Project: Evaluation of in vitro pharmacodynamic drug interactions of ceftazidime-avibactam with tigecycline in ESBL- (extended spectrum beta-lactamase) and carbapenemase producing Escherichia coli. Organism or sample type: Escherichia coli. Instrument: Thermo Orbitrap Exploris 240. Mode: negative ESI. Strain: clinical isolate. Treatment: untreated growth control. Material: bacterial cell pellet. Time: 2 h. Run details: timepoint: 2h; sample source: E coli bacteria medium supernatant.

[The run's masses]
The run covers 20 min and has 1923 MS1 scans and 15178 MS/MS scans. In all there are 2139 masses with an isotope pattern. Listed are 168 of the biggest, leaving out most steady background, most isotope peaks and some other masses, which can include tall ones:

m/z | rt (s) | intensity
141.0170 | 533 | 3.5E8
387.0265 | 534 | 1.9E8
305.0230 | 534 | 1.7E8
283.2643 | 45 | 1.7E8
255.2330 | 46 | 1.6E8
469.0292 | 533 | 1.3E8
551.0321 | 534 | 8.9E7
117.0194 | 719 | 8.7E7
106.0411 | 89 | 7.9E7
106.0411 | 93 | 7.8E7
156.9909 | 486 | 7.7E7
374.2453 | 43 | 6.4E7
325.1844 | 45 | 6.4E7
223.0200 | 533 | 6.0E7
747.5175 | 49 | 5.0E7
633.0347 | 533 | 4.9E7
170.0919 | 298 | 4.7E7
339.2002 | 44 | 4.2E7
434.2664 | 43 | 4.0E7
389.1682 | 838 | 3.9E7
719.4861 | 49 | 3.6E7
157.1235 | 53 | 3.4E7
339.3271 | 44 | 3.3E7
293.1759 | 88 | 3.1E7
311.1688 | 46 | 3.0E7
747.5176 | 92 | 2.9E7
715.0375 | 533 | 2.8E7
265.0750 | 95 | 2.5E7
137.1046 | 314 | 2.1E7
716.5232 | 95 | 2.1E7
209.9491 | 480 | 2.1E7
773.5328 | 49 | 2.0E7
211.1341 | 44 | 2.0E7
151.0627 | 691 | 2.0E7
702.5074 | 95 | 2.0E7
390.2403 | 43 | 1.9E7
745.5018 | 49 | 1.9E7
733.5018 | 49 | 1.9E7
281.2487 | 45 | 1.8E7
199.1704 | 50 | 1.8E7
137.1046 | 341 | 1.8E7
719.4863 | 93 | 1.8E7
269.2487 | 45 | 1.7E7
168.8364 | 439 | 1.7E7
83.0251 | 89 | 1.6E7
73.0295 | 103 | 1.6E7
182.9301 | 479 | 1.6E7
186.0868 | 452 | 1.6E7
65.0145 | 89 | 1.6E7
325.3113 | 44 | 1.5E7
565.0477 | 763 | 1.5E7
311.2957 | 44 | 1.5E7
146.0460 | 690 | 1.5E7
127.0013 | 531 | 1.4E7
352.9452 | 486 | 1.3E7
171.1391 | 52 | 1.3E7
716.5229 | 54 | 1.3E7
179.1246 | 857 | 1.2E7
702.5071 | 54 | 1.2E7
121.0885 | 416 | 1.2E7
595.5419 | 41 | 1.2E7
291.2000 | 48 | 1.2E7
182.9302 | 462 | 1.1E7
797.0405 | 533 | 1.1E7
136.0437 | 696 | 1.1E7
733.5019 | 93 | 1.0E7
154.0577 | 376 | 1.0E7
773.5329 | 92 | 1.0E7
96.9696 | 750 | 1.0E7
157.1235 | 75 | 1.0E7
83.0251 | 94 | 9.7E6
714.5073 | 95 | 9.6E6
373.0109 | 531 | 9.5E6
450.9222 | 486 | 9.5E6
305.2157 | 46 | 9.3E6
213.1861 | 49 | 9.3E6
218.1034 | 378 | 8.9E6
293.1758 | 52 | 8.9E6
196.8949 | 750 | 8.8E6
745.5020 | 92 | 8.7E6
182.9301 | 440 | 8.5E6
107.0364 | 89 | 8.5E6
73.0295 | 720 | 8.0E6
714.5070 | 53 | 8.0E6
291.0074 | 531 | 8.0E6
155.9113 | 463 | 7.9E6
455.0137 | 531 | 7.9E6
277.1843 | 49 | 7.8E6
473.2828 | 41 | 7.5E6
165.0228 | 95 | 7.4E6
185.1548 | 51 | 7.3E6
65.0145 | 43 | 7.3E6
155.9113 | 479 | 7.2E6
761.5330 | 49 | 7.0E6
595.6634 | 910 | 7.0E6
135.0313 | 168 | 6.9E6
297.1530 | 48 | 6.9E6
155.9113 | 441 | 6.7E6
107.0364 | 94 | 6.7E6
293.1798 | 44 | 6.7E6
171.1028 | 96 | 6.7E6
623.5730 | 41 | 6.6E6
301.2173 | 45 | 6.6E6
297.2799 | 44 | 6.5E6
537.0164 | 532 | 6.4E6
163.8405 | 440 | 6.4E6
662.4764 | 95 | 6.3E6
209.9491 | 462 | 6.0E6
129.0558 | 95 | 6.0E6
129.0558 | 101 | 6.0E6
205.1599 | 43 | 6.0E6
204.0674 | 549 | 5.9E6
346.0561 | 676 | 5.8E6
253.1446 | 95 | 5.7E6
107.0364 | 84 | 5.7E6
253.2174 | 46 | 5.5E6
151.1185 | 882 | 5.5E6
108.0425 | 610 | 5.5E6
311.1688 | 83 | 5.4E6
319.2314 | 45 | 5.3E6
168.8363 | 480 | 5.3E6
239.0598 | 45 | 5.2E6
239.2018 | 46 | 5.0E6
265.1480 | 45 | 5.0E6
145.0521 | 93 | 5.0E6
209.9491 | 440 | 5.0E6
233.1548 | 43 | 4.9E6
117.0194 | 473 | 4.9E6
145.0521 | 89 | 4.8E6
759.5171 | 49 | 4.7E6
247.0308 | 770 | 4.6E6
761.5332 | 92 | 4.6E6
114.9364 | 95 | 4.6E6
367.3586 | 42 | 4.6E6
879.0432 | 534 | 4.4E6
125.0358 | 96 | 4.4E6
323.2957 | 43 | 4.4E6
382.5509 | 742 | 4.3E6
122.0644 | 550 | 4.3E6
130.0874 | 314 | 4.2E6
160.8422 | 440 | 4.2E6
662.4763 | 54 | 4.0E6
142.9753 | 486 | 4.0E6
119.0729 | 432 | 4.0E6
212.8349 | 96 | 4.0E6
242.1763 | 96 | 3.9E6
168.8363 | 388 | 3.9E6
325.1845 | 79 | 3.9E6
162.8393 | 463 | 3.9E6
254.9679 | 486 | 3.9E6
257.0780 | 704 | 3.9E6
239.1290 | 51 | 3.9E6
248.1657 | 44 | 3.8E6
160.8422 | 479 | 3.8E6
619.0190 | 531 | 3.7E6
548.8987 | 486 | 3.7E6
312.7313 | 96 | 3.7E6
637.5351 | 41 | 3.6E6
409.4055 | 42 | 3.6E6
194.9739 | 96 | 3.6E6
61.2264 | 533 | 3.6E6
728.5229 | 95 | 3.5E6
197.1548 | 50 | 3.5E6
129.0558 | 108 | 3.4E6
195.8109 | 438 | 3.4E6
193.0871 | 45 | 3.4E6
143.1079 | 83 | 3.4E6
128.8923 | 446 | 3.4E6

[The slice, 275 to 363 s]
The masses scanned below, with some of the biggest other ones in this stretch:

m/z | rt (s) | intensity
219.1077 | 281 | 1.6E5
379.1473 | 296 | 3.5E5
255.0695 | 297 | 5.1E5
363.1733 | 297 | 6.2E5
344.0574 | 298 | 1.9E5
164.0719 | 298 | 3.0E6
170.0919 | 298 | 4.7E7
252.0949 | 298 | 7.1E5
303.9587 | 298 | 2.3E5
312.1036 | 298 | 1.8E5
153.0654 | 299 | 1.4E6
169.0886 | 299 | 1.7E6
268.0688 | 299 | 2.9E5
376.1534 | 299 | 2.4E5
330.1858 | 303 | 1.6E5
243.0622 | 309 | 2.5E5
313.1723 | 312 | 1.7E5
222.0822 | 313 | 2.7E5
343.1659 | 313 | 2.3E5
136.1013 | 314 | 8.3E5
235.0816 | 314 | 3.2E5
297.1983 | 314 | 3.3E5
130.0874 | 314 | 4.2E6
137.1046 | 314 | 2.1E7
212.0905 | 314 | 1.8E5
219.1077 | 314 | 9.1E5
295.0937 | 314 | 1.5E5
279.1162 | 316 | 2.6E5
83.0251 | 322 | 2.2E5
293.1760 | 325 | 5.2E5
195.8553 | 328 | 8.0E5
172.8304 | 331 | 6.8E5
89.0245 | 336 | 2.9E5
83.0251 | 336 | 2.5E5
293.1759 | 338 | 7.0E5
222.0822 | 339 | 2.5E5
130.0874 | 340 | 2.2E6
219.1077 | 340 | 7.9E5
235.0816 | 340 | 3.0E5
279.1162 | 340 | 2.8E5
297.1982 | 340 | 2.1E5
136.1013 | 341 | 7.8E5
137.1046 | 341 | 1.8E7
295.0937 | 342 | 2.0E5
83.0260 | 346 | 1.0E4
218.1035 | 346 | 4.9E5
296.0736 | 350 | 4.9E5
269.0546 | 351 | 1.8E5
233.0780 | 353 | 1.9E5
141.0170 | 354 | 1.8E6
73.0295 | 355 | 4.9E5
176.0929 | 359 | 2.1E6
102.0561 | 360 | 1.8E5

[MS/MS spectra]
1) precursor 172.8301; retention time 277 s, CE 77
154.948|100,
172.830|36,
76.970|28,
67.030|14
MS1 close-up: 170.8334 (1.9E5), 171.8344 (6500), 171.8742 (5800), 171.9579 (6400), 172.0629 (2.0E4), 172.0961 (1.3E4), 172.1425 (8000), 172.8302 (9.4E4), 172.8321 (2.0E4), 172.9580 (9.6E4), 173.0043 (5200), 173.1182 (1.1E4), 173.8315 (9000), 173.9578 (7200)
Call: Reads as inorganic or metal-containing ion. (p = 0.80) The spectrum may be mixed.

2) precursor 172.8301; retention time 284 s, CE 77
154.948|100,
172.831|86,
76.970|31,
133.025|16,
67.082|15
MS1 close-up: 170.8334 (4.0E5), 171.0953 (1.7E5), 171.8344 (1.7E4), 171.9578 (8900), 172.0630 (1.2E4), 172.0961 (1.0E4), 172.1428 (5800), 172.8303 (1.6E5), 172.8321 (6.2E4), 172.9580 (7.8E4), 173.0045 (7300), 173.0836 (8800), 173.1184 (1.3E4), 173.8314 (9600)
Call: Reads as inorganic or metal-containing ion. (p = 0.80) The spectrum may be mixed.

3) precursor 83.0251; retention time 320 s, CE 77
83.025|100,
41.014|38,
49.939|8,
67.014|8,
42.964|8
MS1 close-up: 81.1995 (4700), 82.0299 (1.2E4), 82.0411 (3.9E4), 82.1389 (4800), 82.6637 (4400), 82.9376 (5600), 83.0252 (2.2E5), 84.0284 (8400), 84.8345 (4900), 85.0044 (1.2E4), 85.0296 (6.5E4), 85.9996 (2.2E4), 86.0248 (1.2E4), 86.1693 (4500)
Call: Ion formula C3H3N2O-; adduct and structure open. (p = 1.00).
Ranked candidates for C3H4N2O [M-H]-:
  1,3-Dihydroimidazol-2-one, O=c1[nH]cc[nH]1 (0.28)
  4H-1,3-oxazol-5-imine, N=C1CN=CO1 (0.04)
  Cyanoacetamide, N#CCC(N)=O (0.03)
  not listed (0.65)

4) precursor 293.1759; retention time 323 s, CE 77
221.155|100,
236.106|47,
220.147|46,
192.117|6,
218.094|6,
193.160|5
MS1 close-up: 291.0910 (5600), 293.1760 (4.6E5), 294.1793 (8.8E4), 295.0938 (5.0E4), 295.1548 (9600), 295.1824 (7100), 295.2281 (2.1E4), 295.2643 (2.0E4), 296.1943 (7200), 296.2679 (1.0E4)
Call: Formula only (level 4): ion C17H25O4-; adduct uncertain.
Annotated peaks:
  m/z 193.160 C13H21O- (C4H4O3 lost)
  m/z 220.147 C14H20O2-•
  m/z 221.155 C14H21O2- (C3H4O2 lost)
  m/z 236.106 C13H16O4-•

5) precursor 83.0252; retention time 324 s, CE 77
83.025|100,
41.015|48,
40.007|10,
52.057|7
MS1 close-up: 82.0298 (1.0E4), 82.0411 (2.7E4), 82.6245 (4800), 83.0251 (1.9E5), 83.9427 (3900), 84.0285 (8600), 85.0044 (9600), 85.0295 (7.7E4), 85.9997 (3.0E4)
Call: Ion formula C3H3N2O-; adduct and structure open. (p = 1.00)

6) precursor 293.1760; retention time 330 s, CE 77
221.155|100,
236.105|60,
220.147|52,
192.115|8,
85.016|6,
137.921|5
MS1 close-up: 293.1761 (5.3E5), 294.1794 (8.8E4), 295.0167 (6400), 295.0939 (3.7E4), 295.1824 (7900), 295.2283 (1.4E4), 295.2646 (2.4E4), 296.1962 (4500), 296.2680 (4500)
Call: The ion is best explained as C17H25O4-.
Annotated peaks:
  m/z 220.147 C14H20O2-•
  m/z 221.155 C14H21O2- (C3H4O2 lost)
  m/z 236.105 C13H16O4-•

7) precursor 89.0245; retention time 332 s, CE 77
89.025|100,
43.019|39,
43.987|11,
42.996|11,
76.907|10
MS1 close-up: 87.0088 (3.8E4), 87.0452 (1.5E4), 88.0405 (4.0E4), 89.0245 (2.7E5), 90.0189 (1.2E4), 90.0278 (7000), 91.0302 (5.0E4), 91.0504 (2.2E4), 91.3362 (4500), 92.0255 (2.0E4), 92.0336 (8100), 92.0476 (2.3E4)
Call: Ion formula C3H5O3-; adduct and structure open. (p = 1.00).
Annotated peaks:
  m/z 43.019 C2H3O- (CH2O2 lost)
  m/z 89.025 C3H5O3- (precursor)

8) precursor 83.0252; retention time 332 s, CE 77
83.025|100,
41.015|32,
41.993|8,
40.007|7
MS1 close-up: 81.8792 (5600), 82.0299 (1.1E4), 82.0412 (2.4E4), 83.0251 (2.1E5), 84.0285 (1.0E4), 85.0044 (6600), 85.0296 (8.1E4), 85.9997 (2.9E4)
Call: Ion formula C3H3N2O-; adduct and structure open. (p = 1.00).
Ranked candidates for C3H4N2O [M-H]-:
  1,3-Dihydroimidazol-2-one, O=c1[nH]cc[nH]1 (0.28)
  Cyanoacetamide, N#CCC(N)=O (0.06)
  4H-1,3-oxazol-5-imine, N=C1CN=CO1 (0.05)
  not listed (0.61)

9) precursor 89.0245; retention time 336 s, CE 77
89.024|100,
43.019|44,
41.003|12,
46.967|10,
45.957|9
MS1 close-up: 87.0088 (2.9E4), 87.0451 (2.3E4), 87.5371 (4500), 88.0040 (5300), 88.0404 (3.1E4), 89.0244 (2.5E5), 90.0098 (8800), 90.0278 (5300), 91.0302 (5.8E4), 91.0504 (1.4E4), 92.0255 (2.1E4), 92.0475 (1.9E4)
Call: Ion formula C3H5O3-; adduct and structure open. (p = 1.00).
Annotated peaks:
  m/z 41.003 C2HO- (CH4O2 lost)
  m/z 43.019 C2H3O- (CH2O2 lost)
  m/z 89.024 C3H5O3- (precursor)

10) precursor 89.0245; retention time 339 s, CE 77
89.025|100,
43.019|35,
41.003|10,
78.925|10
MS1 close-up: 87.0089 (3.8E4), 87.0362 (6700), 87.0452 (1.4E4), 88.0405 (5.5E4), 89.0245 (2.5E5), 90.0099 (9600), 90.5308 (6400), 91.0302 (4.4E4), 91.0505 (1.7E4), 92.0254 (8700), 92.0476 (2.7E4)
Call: Ion formula C3H5O3-; adduct and structure open. (p = 1.00).
Annotated peaks:
  m/z 41.003 C2HO- (CH4O2 lost)
  m/z 43.019 C2H3O- (CH2O2 lost)
  m/z 89.025 C3H5O3- (precursor)

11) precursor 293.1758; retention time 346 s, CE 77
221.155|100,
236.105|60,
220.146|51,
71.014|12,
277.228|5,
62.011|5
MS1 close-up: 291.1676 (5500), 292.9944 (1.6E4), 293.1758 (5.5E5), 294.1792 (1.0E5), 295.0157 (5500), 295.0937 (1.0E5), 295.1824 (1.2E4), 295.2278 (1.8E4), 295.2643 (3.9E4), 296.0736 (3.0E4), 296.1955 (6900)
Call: Precursor ion composition C17H25O4-; no structure assigned.
Annotated peaks:
  m/z 71.014 C3H3O2-
  m/z 220.146 C14H20O2-•
  m/z 221.155 C14H21O2- (C3H4O2 lost)
  m/z 236.105 C13H16O4-•

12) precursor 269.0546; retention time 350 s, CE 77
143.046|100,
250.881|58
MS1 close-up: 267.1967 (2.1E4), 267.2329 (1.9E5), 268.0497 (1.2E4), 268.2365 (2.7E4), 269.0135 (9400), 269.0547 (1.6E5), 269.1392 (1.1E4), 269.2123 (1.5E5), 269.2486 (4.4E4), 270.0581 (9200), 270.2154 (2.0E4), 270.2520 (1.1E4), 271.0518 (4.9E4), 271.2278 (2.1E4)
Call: Ion formula C8H14ClN2O6-; adduct and structure open. Another ion of the same compound would help confirm this. (p = 0.97).
Annotated peaks:
  m/z 143.046 C5H7N2O3- (C3H7ClO3 lost)

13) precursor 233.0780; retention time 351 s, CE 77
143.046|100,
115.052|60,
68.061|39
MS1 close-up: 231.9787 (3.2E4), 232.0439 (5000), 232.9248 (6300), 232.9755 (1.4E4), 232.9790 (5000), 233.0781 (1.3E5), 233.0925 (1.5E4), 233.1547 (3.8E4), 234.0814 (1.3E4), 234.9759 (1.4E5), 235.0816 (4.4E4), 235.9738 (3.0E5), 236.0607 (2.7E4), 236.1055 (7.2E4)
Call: Comes out with scan 12, and the two masses fit one molecule, C8H14N2O6, as [M+Cl]- there and [M-H]- here. The ion is then C8H13N2O6-.
Annotated peaks:
  m/z 115.052 C4H7N2O2- (C4H6O4 lost)
  m/z 143.046 C5H7N2O3- (C3H6O3 lost)
Ranked candidates for C8H14N2O6 [M-H]-:
  O=CNCC(=O)NC1OC(CO)C(O)C1O (0.14)
  CC(=O)NC12NC1(O)OC(CO)C(O)C2O (0.06)
  not listed (0.80)

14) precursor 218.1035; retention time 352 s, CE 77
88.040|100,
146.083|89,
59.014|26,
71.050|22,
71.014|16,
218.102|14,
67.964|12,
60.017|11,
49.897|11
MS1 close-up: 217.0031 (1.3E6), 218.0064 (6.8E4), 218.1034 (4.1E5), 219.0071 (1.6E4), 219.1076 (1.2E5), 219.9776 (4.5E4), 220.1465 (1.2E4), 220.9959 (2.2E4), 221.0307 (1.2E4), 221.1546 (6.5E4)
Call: [M-H]-, C9H17NO5, CC(C)(CO)C(O)C(=O)NCCC(=O)O, pantothenic acid [level 2]. (Organic oxygen compounds > Organooxygen compounds).
Annotated peaks:
  m/z 59.014 C2H3O2- acetate or sugar cross-ring ion
  m/z 71.014 C3H3O2- (C6H13NO3 lost)
  m/z 71.050 C4H7O- (C5H9NO4 lost)
  m/z 88.040 C3H6NO2- (C6H10O3 lost)
  m/z 146.083 C6H12NO3- (C3H4O2 lost)
  m/z 218.102 C9H16NO5- (precursor)

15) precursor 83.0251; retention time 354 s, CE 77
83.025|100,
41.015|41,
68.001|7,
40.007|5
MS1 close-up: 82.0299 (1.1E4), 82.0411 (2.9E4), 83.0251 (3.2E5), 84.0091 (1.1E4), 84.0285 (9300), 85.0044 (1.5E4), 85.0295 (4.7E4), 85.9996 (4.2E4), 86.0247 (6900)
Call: Ion C3H3N2O-, likely [M-H]- of C3H4N2O; structure open. (p = 0.99).
Annotated peaks:
  m/z 68.001 C2N2O-•
  m/z 83.025 C3H3N2O- (precursor)
Ranked candidates for C3H4N2O [M-H]-:
  N-cyanoacetamide, CC(=O)NC#N (0.43)
  not listed (0.57)

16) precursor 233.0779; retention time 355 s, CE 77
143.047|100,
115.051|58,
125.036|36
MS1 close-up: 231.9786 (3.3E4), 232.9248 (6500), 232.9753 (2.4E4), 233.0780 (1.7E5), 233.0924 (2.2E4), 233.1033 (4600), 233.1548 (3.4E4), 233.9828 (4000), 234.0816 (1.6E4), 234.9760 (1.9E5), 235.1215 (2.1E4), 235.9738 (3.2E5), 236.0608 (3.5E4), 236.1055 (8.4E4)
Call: Appears at about the same time as scan 12, and the two masses fit one molecule, C8H14N2O6, as [M+Cl]- there and [M-H]- here. The ion is then C8H13N2O6-.
Annotated peaks:
  m/z 115.051 C4H7N2O2- (C4H6O4 lost)
  m/z 125.036 C5H5N2O2- (C3H8O4 lost)
  m/z 143.047 C5H7N2O3- (C3H6O3 lost)

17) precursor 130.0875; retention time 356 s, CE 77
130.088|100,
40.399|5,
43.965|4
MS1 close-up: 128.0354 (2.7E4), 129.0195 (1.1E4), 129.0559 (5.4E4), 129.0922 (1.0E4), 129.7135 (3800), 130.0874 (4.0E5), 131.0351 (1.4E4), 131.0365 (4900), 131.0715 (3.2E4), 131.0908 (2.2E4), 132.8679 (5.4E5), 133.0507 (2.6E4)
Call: Ion formula C6H12NO2-; adduct and structure open. A better scan would help confirm this.

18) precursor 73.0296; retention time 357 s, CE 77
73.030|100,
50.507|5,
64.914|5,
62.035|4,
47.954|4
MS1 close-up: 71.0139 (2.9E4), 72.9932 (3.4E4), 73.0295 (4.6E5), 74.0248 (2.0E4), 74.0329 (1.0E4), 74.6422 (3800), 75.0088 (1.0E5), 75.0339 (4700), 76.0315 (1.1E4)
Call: Ion formula C3H5O2-; adduct and structure open.

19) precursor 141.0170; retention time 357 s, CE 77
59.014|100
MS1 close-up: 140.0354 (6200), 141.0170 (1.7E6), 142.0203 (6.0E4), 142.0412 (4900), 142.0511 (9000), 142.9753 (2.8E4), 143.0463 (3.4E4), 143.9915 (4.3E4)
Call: Ion formula probably C4H6NaO4-. Another ion of the same compound would help confirm this. (p = 0.89).
Annotated peaks:
  m/z 59.014 C2H3O2- (C2H3NaO2 lost)

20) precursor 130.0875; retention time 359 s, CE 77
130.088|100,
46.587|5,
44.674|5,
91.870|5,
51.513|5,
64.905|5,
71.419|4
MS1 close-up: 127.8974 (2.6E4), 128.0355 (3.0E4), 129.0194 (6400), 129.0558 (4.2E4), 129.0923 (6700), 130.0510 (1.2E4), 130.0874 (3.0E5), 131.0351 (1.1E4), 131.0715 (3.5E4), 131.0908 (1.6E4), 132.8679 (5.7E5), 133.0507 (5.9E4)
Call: Ion formula C6H12NO2-; adduct and structure open. A better scan would help confirm this.

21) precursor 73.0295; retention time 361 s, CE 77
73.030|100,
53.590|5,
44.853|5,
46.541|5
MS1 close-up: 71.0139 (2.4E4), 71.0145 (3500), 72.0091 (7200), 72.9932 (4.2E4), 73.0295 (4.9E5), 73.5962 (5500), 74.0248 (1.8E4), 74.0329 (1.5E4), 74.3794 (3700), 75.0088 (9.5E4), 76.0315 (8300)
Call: Ion formula C3H5O2-; adduct and structure open. A better scan would help confirm this.

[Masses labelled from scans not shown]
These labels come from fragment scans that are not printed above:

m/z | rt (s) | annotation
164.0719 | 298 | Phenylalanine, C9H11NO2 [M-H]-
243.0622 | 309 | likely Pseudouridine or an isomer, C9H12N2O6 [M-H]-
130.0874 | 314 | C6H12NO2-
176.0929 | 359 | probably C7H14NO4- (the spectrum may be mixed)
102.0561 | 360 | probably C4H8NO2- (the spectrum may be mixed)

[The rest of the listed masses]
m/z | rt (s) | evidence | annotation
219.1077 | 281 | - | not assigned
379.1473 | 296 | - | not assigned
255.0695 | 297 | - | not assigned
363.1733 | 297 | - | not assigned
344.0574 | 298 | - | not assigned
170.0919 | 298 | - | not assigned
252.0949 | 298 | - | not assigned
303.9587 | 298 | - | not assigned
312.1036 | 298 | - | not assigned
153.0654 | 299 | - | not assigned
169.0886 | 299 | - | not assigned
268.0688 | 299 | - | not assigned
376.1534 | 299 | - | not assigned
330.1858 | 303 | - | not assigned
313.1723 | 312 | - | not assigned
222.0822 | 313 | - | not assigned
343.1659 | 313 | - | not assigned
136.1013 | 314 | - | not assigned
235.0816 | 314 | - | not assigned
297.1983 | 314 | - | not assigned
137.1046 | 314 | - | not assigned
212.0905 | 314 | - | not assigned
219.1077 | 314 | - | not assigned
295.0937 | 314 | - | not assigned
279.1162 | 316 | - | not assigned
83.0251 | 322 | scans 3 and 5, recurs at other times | C3H3N2O- (perhaps background, or a peak's tail)
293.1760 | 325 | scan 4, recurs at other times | C17H25O4- (perhaps background, or a peak's tail)
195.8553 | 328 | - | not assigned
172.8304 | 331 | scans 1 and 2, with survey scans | probably an isotope peak of 170.8334
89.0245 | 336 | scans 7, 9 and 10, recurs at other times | C3H5O3- (perhaps background, or a peak's tail)
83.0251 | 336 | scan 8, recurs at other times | C3H3N2O- (perhaps background, or a peak's tail)
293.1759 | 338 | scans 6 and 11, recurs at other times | C17H25O4- (perhaps background, or a peak's tail)
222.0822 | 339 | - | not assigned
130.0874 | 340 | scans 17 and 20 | probably C6H12NO2-
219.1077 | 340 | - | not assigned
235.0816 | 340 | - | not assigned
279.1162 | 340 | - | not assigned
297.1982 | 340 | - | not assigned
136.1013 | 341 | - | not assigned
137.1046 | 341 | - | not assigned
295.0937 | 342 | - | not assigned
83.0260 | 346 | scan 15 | probably C3H4N2O [M-H]-
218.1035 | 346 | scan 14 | putatively pantothenic acid, C9H17NO5 [M-H]-
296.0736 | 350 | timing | probably [M+NO3]- of the molecule that gives 269.0546 (C8H14N2O6)
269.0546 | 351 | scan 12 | probably C8H14ClN2O6-, which with 233.0780 and 296.0736 fits [M+Cl]- of C8H14N2O6
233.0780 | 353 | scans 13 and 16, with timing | probably [M-H]- of the molecule that gives 269.0546 (C8H14N2O6)
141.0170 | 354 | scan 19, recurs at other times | tentatively C4H6NaO4- (perhaps background, or a peak's tail)
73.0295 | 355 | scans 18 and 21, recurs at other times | probably C3H5O2- (perhaps background, or a peak's tail)

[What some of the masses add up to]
- At 351 s, 3 masses probably come from one molecule, C8H14N2O6: 269.0546 [M+Cl]-, 233.0780 [M-H]- and 296.0736 [M+NO3]-.